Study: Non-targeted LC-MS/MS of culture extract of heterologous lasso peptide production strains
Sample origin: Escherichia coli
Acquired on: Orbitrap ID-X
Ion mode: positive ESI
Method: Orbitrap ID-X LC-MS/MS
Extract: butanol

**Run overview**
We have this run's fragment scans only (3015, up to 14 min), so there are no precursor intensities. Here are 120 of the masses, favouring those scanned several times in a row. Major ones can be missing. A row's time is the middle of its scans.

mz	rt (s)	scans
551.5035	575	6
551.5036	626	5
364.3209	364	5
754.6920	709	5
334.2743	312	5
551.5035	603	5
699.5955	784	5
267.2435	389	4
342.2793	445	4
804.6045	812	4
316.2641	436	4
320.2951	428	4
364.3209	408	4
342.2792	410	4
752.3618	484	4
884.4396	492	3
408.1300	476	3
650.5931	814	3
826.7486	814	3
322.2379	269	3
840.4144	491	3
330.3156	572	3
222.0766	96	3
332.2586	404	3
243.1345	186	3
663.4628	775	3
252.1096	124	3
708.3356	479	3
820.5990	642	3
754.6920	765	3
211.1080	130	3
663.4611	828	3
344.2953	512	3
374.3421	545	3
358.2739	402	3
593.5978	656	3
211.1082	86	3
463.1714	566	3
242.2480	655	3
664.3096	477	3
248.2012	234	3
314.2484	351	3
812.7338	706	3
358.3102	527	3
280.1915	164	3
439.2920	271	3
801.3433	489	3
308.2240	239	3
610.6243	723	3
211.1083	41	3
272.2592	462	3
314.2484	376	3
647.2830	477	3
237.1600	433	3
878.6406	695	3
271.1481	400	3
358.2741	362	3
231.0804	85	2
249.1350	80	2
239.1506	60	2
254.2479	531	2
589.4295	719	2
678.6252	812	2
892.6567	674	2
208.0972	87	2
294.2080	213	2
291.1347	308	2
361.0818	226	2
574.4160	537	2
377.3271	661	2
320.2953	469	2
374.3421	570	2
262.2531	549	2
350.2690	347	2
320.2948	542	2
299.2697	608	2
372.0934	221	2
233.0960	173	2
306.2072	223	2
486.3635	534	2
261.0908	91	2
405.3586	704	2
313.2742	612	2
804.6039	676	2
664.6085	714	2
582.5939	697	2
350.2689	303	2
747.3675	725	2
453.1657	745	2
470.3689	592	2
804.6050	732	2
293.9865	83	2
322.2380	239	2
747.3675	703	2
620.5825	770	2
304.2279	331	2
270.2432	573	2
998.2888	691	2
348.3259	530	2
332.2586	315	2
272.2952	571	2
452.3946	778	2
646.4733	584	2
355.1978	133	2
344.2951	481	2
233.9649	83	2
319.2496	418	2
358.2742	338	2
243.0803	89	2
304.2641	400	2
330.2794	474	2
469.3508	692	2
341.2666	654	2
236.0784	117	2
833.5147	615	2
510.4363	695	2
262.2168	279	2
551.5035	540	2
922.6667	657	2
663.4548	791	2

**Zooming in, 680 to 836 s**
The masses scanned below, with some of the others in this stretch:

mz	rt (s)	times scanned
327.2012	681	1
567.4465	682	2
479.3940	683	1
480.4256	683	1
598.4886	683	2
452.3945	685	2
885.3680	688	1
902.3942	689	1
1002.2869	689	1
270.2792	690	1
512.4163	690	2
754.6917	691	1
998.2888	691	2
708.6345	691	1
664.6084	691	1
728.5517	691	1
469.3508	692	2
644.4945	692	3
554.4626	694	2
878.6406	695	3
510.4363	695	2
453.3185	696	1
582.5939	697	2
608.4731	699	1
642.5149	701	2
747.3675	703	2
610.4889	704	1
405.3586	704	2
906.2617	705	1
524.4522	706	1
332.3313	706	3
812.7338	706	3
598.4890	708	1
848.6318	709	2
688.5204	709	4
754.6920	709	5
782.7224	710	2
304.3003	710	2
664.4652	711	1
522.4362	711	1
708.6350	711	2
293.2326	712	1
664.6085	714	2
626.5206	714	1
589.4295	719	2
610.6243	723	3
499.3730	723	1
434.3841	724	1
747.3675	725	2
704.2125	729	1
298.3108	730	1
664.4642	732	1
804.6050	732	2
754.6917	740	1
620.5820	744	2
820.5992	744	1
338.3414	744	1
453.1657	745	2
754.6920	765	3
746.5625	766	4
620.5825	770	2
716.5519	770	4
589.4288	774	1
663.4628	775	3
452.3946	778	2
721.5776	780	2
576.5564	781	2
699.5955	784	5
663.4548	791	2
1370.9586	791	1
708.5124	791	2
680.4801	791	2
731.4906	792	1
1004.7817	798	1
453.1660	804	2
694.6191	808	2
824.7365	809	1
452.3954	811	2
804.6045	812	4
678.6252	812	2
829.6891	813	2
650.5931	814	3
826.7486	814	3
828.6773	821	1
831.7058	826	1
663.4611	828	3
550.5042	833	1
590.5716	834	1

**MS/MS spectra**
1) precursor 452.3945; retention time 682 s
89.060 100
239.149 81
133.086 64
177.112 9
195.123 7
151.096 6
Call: [M+NH4]+ of C24H50O6; probably CCCCCCCCCCCCCCOCCOCCOCCOCCOCCO or a near isomer.
Peaks:
  239.149: C10H23O6+
  195.123: C8H19O5+
  151.096: C6H15O4+

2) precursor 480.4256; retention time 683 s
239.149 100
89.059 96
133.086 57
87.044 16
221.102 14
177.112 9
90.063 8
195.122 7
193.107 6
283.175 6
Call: Tentatively 2-[2-[2-[2-(2-hexadecoxyethoxy)ethoxy]ethoxy]ethoxy]ethanol, CCCCCCCCCCCCCCCCOCCOCCOCCOCCOCCO or a related isomer (C26H54O6, [M+NH4]+).
Peaks:
  239.149: C10H23O6+
  195.122: C8H19O5+
  193.107: C8H17O5+
  87.044: C4H7O2+

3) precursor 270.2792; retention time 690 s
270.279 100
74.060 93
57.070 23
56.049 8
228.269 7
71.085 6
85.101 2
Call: The ion is C17H36NO+. May be an in-source fragment.
Peaks:
  270.279: precursor
  228.269: C15H34N+
  74.060: C3H8NO+
  71.085: C5H11+
  57.070: C4H9+
  56.049: C3H6N+

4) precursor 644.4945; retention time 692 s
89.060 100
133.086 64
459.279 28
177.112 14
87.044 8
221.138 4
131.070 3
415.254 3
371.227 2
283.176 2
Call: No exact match. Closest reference: Polidocanol, CCCCCCCCCCCCOCCOCCOCCOCCOCCOCCOCCOCCOCCO ([M+NH4]+ 600.4681), shifted by +44.0262 (+C2H4O). That gives C32H66O11 ([M+NH4]+). The link is tentative.
Peaks:
  459.279: C20H43O11+
  415.254: C18H39O10+
  371.227: C16H35O9+
  283.176: C12H27O7+
  221.138: C10H21O5+
  177.112: C8H17O4+
  133.086: C6H13O3+
  131.070: C6H11O3+
  89.060: C4H9O2+
  87.044: C4H7O2+

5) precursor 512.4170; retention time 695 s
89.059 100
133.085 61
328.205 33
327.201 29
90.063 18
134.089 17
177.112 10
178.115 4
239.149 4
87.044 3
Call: C26H58NO8+; most likely C26H54O8 as [M+NH4]+. No structure assigned. Class: Organooxygen compounds.
Peaks:
  327.201: C14H31O8+
  239.149: C10H23O6+
  177.112: C8H17O4+
  133.085: C6H13O3+
  89.059: C4H9O2+

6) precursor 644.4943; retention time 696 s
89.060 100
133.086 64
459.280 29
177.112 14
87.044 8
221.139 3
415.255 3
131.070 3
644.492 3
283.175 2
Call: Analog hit: Polidocanol | CCCCCCCCCCCCOCCOCCOCCOCCOCCOCCOCCOCCOCCO | [M+NH4]+ | delta +44.0262 | +C2H4O. So [M+NH4]+ of C32H66O11. Treat the relationship as a lead only.
Peaks:
  644.492: precursor
  459.280: C20H43O11+
  415.255: C18H39O10+
  283.175: C12H27O7+
  221.139: C10H21O5+
  177.112: C8H17O4+
  133.086: C6H13O3+
  131.070: C6H11O3+
  89.060: C4H9O2+
  87.044: C4H7O2+

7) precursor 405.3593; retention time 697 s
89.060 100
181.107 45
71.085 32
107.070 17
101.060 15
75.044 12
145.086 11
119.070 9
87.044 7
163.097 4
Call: C23H49O5+; most likely C23H48O5 as [M+H]+. No structure assigned. Class: Glycerolipids.
Peaks:
  181.107: C7H17O5+
  163.097: C7H15O4+
  145.086: C7H13O3+
  119.070: C5H11O3+
  107.070: C4H11O3+
  101.060: C5H9O2+
  87.044: C4H7O2+
  75.044: C3H7O2+
  71.085: C5H11+
Ranked candidates for C23H48O5 [M+H]+:
  CCCCCCCCCCCCCCCCOCC(O)COCCOCCO (in silico) 0.09
  3-(3-hexadecoxy-2-methoxypropoxy)propane-1,2-diol, CCCCCCCCCCCCCCCCOCC(COCC(O)CO)OC 0.03
  1-octoxy-3-[2-(2-octoxyethoxy)ethoxy]propan-2-ol, CCCCCCCCOCCOCCOCC(O)COCCCCCCCC 0.03
  something else 0.85

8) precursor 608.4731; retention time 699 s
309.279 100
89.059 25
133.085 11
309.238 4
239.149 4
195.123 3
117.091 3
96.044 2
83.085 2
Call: C32H66NO9+; most likely C32H62O9 as [M+NH4]+. No structure assigned.
Peaks:
  309.279: C20H37O2+
Ranked candidates for C32H62O9 [M+NH4]+:
  CCCCCCCCC=CCCCCCCCC(=O)OCCOCCOCCOCCOCCOCCOCCO (in silico) 0.21
  something else 0.79

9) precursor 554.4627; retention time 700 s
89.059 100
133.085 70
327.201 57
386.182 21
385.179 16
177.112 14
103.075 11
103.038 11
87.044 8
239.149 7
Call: C29H64NO8+; most likely C29H60O8 as [M+NH4]+. No structure assigned.
Peaks:
  327.201: C14H31O8+
  239.149: C10H23O6+
  103.075: C5H11O2+
  103.038: C4H7O3+
  87.044: C4H7O2+
Ranked candidates for C29H60O8 [M+NH4]+:
  CCCCCCCCCCCCCCCOCCOCCOCCOCCOCCOCCOCCO 0.24
  CCCCCCCCCCCCCC(C)OCCOCCOCCOCCOCCOCCOCCO (in silico) 0.06
  something else 0.70

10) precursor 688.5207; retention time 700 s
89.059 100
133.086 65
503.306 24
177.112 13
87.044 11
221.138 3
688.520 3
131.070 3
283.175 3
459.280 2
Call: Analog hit: Polidocanol | CCCCCCCCCCCCOCCOCCOCCOCCOCCOCCOCCOCCOCCO | [M+NH4]+ | delta +88.0524 | +C4H8O2. So [M+NH4]+ of C34H70O12. Treat the relationship as a lead only.
Peaks:
  688.520: precursor
  503.306: C22H47O12+
  459.280: C20H43O11+
  283.175: C12H27O7+
  221.138: C10H21O5+
  177.112: C8H17O4+
  133.086: C6H13O3+
  131.070: C6H11O3+
  89.059: C4H9O2+
  87.044: C4H7O2+

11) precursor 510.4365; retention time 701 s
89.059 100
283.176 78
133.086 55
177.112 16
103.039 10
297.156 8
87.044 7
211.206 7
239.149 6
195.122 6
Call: C27H60NO7+; most likely C27H56O7 as [M+NH4]+. No structure assigned.
Peaks:
  283.176: C12H27O7+
  239.149: C10H23O6+
  211.206: C14H27O+
  195.122: C8H19O5+
  103.039: C4H7O3+
  87.044: C4H7O2+
Ranked candidates for C27H56O7 [M+NH4]+:
  CCCCCCCCCCCCCCCOCCOCCOCCOCCOCCOCCO 0.36
  CCCCCCCCCCCCCC(C)OCCOCCOCCOCCOCCOCCO (in silico) 0.07
  something else 0.57

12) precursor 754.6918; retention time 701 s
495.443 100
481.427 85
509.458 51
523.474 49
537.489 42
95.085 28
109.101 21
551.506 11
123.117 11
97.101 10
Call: triacylglycerol; TG 43:0; C46H88O6; [M+NH4]+. Only the total of carbons and double bonds is known.
Peaks:
  123.117: C9H15+
  109.101: C8H13+
  97.101: C7H13+
  95.085: C7H11+

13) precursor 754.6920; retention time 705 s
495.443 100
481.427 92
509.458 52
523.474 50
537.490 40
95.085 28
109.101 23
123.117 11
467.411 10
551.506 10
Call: Level 3: TG 43:0 | C46H88O6 | [M+NH4]+. Only the total of carbons and double bonds is known.
Peaks:
  123.117: C9H15+
  109.101: C8H13+
  95.085: C7H11+

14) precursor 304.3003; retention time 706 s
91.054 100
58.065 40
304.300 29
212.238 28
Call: Benzododecinium, CCCCCCCCCCCC[N+](C)(C)Cc1ccccc1 or a close isomer (C21H38N, [M]+).
Peaks:
  304.300: precursor
  212.238: C14H30N+
  91.054: C7H7+
  58.065: C3H8N+

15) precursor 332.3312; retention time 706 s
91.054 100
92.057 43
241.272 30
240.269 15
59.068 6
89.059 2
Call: Benzyl-dimethyl-tetradecylammonium, CCCCCCCCCCCCCC[N+](C)(C)Cc1ccccc1 or a close isomer (C23H42N, [M]+).
Peaks:
  240.269: C16H34N+
  91.054: C7H7+
Ranked candidates for C23H42N [M]+:
  Benzyl-dimethyl-tetradecylammonium, CCCCCCCCCCCCCC[N+](C)(C)Cc1ccccc1 0.47
  something else 0.53

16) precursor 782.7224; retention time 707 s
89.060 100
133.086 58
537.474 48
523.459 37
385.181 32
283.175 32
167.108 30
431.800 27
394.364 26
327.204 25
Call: Ion formula probably C48H96NO6+.

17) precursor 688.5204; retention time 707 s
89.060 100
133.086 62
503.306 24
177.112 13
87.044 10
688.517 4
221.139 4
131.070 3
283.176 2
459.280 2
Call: Level 3: related to the [M+NH4]+ ion of Polidocanol, CCCCCCCCCCCCOCCOCCOCCOCCOCCOCCOCCOCCOCCO, with +C4H8O2 (+88.0524 Da). Ion C34H74NO12+, neutral C34H70O12. The formula is firmer than the structure.
Peaks:
  688.517: precursor
  503.306: C22H47O12+
  459.280: C20H43O11+
  283.176: C12H27O7+
  221.139: C10H21O5+
  177.112: C8H17O4+
  133.086: C6H13O3+
  131.070: C6H11O3+
  89.060: C4H9O2+
  87.044: C4H7O2+

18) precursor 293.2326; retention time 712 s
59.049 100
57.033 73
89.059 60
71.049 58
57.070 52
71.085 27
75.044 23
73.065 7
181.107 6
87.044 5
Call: C15H33O5+; most likely C15H32O5 as [M+H]+. No structure assigned. Class: Glycerolipids.
Peaks:
  181.107: C7H17O5+
  89.059: C4H9O2+
  87.044: C4H7O2+
  75.044: C3H7O2+
  73.065: C4H9O+
  71.085: C5H11+
  71.049: C4H7O+
  59.049: C3H7O+
  57.070: C4H9+
  57.033: C3H5O+

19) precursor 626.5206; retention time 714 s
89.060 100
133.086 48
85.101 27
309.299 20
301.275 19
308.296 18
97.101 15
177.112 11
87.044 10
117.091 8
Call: C33H72NO9+; most likely C33H68O9 as [M+NH4]+. No structure assigned. Class: Organooxygen compounds.
Peaks:
  117.091: C6H13O2+
  97.101: C7H13+
  87.044: C4H7O2+
  85.101: C6H13+
Ranked candidates for C33H68O9 [M+NH4]+:
  CCCCCCCCCCCCCCCCOCCOCCOCCOCCOCCOCCOCCOCCOC 0.10
  CCCCCCCCCCCCCCCCCOCCOCCOCCOCCOCCOCCOCCOCCO 0.05
  something else 0.85

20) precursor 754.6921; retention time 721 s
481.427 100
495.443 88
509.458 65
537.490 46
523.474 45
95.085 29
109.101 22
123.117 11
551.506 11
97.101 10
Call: Level 3: TG 43:0 | C46H88O6 | [M+NH4]+. Only the total of carbons and double bonds is known.
Peaks:
  123.117: C9H15+
  109.101: C8H13+
  97.101: C7H13+
  95.085: C7H11+

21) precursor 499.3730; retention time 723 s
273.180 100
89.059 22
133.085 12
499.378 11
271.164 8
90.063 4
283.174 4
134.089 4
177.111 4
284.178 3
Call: Candidate ion formulas, none certain: C27H51N2O6+ 0.09. By mass alone: 133.085 C6H13O3+, 89.059 C4H9O2+.

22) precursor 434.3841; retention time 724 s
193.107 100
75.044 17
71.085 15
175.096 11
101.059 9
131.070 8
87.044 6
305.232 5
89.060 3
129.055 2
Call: The ion is C24H52NO5+. Another ion of the same compound would help confirm this.
Peaks:
  305.232: C16H33O5+
  193.107: C8H17O5+
  175.096: C8H15O4+
  131.070: C6H11O3+
  101.059: C5H9O2+
  87.044: C4H7O2+
  75.044: C3H7O2+
  71.085: C5H11+

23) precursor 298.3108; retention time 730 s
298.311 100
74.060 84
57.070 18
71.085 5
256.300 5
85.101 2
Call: C19H40NO+; most likely C19H39NO as [M+H]+. No structure assigned.
Peaks:
  298.311: precursor
  256.300: C17H38N+
  74.060: C3H8NO+
  71.085: C5H11+
  57.070: C4H9+
Ranked candidates for C19H39NO [M+H]+:
  N-hexadecyl-N-methylacetamide, CCCCCCCCCCCCCCCCN(C)C(C)=O 0.18
  something else 0.82

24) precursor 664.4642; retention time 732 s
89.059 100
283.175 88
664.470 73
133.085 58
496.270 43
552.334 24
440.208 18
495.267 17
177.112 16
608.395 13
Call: Candidate ion formulas, none certain: C34H66NO11+ 0.49. By mass alone: 89.059 C4H9O2+.

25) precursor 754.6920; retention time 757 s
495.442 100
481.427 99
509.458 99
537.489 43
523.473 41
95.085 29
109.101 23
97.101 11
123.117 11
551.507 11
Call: [M+NH4]+ of TG 43:0, C46H88O6 (rule-based lipid annotation). Only the total of carbons and double bonds is known.
Peaks:
  523.473: C33H63O4+
  123.117: C9H15+
  109.101: C8H13+
  97.101: C7H13+
  95.085: C7H11+

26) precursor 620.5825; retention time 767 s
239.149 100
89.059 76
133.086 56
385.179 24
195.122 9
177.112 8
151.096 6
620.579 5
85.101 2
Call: By mass alone: 151.096 C6H15O4+, 133.086 C6H13O3+, 89.059 C4H9O2+.

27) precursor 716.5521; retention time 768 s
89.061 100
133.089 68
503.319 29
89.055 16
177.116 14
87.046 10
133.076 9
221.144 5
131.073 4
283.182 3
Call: Ion formula probably C36H78NO12+. This scan alone may not settle the call. Some main peaks are unassigned, so the spectrum may be mixed.

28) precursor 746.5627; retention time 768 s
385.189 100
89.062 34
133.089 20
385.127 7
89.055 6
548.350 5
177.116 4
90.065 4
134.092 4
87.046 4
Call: Ion formula probably C37H80NO13+. This scan alone may not settle the call.

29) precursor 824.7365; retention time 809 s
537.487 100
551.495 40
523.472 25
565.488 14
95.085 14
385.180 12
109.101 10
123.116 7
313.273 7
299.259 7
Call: Ion formula probably C50H98NO7+.
Peaks:
  537.487: C34H65O4+
  523.472: C33H63O4+
  313.273: C19H37O3+
  123.116: C9H15+
  109.101: C8H13+
  95.085: C7H11+

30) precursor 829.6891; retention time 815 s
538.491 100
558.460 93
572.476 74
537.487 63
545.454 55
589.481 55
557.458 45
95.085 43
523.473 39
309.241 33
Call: By mass alone: 95.085 C7H11+.

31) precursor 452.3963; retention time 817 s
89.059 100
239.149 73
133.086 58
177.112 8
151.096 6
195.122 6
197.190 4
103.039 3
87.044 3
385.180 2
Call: [M+NH4]+ of C24H50O6; probably CCCCCCCCCCCCCCOCCOCCOCCOCCOCCO or a near isomer.
Peaks:
  239.149: C10H23O6+
  197.190: C13H25O+
  195.122: C8H19O5+
  151.096: C6H15O4+

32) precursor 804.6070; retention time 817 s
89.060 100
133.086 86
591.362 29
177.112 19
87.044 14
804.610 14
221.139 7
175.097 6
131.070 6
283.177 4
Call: Ion formula probably C40H86NO14+.
Peaks:
  804.610: precursor
  177.112: C8H17O4+
  175.097: C8H15O4+
  133.086: C6H13O3+
  131.070: C6H11O3+
  89.060: C4H9O2+
  87.044: C4H7O2+
Ranked candidates for C40H82O14 [M+NH4]+:
  CCCCCCCCCCCCCCOCCOCCOCCOCCOCCOCCOCCOCCOCCOCCOCCOCCOCCO 0.42
  something else 0.58

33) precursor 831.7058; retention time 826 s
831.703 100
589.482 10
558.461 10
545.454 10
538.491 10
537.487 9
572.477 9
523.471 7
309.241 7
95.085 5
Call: Ion formula probably C50H96NaO7+.
Peaks:
  831.703: precursor
  589.482: C35H66NaO5+
  545.454: C33H62NaO4+
  537.487: C34H65O4+
  523.471: C33H63O4+
  309.241: C17H34NaO3+
  95.085: C7H11+

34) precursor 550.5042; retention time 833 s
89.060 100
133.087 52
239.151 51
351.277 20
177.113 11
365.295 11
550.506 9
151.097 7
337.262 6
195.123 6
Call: C31H68NO6+; most likely C31H64O6 as [M+NH4]+. No structure assigned.

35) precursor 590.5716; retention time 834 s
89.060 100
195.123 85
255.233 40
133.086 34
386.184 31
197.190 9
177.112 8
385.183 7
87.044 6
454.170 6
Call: Ion formula probably C35H76NO5+.
Peaks:
  197.190: C13H25O+
  195.123: C8H19O5+
  87.044: C4H7O2+
Ranked candidates for C35H72O5 [M+NH4]+:
  CCCCCCCCCCCCCCCCCCCCCCCCCCCOCCOCCOCCOCCO (in silico) 0.18
  something else 0.82

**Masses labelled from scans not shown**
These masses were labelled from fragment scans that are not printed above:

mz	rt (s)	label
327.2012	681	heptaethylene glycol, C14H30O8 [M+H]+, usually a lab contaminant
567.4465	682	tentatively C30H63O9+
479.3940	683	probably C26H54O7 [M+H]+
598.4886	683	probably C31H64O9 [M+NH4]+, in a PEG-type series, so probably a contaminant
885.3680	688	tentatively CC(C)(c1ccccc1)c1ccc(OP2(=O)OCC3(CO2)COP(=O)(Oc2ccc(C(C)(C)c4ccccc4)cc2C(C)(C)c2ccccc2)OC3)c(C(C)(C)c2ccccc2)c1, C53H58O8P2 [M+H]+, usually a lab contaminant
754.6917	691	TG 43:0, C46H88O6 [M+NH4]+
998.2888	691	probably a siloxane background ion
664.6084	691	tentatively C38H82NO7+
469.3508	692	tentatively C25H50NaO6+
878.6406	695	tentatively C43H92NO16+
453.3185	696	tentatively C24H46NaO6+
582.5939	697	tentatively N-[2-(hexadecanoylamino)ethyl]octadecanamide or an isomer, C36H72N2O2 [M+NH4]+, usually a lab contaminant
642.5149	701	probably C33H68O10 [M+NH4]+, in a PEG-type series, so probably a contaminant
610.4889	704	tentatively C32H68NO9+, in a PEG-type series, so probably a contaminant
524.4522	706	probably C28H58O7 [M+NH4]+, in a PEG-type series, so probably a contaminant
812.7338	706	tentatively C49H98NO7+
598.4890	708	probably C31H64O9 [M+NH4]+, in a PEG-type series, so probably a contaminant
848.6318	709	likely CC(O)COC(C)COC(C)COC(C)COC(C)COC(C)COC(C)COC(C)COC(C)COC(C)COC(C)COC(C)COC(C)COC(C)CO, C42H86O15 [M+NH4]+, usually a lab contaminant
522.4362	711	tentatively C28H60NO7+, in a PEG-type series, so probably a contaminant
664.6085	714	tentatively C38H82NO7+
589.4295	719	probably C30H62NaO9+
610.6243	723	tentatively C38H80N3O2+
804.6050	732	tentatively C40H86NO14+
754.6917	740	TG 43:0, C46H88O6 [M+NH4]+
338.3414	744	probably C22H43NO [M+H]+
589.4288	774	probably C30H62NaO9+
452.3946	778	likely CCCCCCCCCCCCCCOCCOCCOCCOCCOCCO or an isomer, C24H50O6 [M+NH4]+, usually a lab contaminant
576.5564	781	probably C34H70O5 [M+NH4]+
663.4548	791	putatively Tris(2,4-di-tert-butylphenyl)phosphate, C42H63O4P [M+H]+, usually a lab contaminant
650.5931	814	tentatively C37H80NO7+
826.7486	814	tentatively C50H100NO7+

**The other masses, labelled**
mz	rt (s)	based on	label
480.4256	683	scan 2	tentatively 2-[2-[2-[2-(2-hexadecoxyethoxy)ethoxy]ethoxy]ethoxy]ethanol or an isomer, C26H54O6 [M+NH4]+, usually a lab contaminant
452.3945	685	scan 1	likely CCCCCCCCCCCCCCOCCOCCOCCOCCOCCO or an isomer, C24H50O6 [M+NH4]+, usually a lab contaminant
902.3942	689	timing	probably [M+NH4]+ of the molecule that gives 885.3680 (C53H58O8P2), usually a lab contaminant
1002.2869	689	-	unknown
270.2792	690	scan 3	C17H36NO+
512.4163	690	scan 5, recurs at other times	probably C26H54O8 [M+NH4]+ (perhaps background, or a peak's tail)
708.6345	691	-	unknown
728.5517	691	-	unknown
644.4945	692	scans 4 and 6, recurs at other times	probably C32H66O11 [M+NH4]+ (perhaps background, or a peak's tail)
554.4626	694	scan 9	probably C29H60O8 [M+NH4]+, in a PEG-type series, so probably a contaminant
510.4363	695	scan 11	probably C27H56O7 [M+NH4]+, in a PEG-type series, so probably a contaminant
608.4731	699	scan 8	probably C32H62O9 [M+NH4]+
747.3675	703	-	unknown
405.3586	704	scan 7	probably C23H48O5 [M+H]+
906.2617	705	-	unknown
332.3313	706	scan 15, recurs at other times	Benzyl-dimethyl-tetradecylammonium or an isomer, C23H42N [M]+, usually a lab contaminant (perhaps background, or a peak's tail)
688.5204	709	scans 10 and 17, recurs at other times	probably C34H70O12 [M+NH4]+ (perhaps background, or a peak's tail)
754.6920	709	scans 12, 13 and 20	TG 43:0, C46H88O6 [M+NH4]+
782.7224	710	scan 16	tentatively C48H96NO6+
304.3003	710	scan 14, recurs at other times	Benzododecinium or an isomer, C21H38N [M]+, usually a lab contaminant (perhaps background, or a peak's tail)
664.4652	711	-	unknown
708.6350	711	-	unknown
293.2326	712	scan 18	probably C15H32O5 [M+H]+
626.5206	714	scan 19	probably C33H68O9 [M+NH4]+
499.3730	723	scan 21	unknown
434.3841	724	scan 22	probably C24H52NO5+, in a PEG-type series, so probably a contaminant
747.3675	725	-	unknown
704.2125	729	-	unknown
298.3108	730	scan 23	probably C19H39NO [M+H]+
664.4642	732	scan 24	unknown
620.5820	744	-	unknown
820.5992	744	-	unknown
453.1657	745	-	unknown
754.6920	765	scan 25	TG 43:0, C46H88O6 [M+NH4]+
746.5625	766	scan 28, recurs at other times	tentatively C37H80NO13+ (perhaps background, or a peak's tail)
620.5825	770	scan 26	unknown
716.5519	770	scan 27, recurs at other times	tentatively C36H78NO12+ (the spectrum may be mixed) (perhaps background, or a peak's tail)
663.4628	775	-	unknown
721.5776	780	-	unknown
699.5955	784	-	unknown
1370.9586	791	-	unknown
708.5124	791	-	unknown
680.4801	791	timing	probably [M+NH4]+ of the molecule that gives 663.4548 (putatively Tris(2,4-di-tert-butylphenyl)phosphate), usually a lab contaminant
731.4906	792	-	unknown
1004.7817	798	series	probably a PEG-type polymer or detergent, one of a series with steps of C2H4O
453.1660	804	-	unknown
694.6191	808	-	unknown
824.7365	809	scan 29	tentatively C50H98NO7+
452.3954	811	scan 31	likely CCCCCCCCCCCCCCOCCOCCOCCOCCOCCO or an isomer, C24H50O6 [M+NH4]+, usually a lab contaminant
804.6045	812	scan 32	tentatively C40H86NO14+
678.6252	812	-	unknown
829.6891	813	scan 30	unknown
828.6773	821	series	probably a PEG-type polymer or detergent, one of a series with steps of C2H4O
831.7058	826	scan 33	tentatively C50H96NaO7+
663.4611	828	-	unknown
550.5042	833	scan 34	probably C31H64O6 [M+NH4]+
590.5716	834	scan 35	tentatively C35H76NO5+

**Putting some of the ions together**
- At 688 s, 2 masses probably come from one molecule, tentatively CC(C)(c1ccccc1)c1ccc(OP2(=O)OCC3(CO2)COP(=O)(Oc2ccc(C(C)(C)c4ccccc4)cc2C(C)(C)c2ccccc2)OC3)c(C(C)(C)c2ccccc2)c1 (C53H58O8P2), usually a lab contaminant: 885.3680 [M+H]+ and 902.3942 [M+NH4]+.
- At 791 s, 2 masses probably come from one molecule, putatively Tris(2,4-di-tert-butylphenyl)phosphate (C42H63O4P), usually a lab contaminant: 663.4548 [M+H]+ and 680.4801 [M+NH4]+.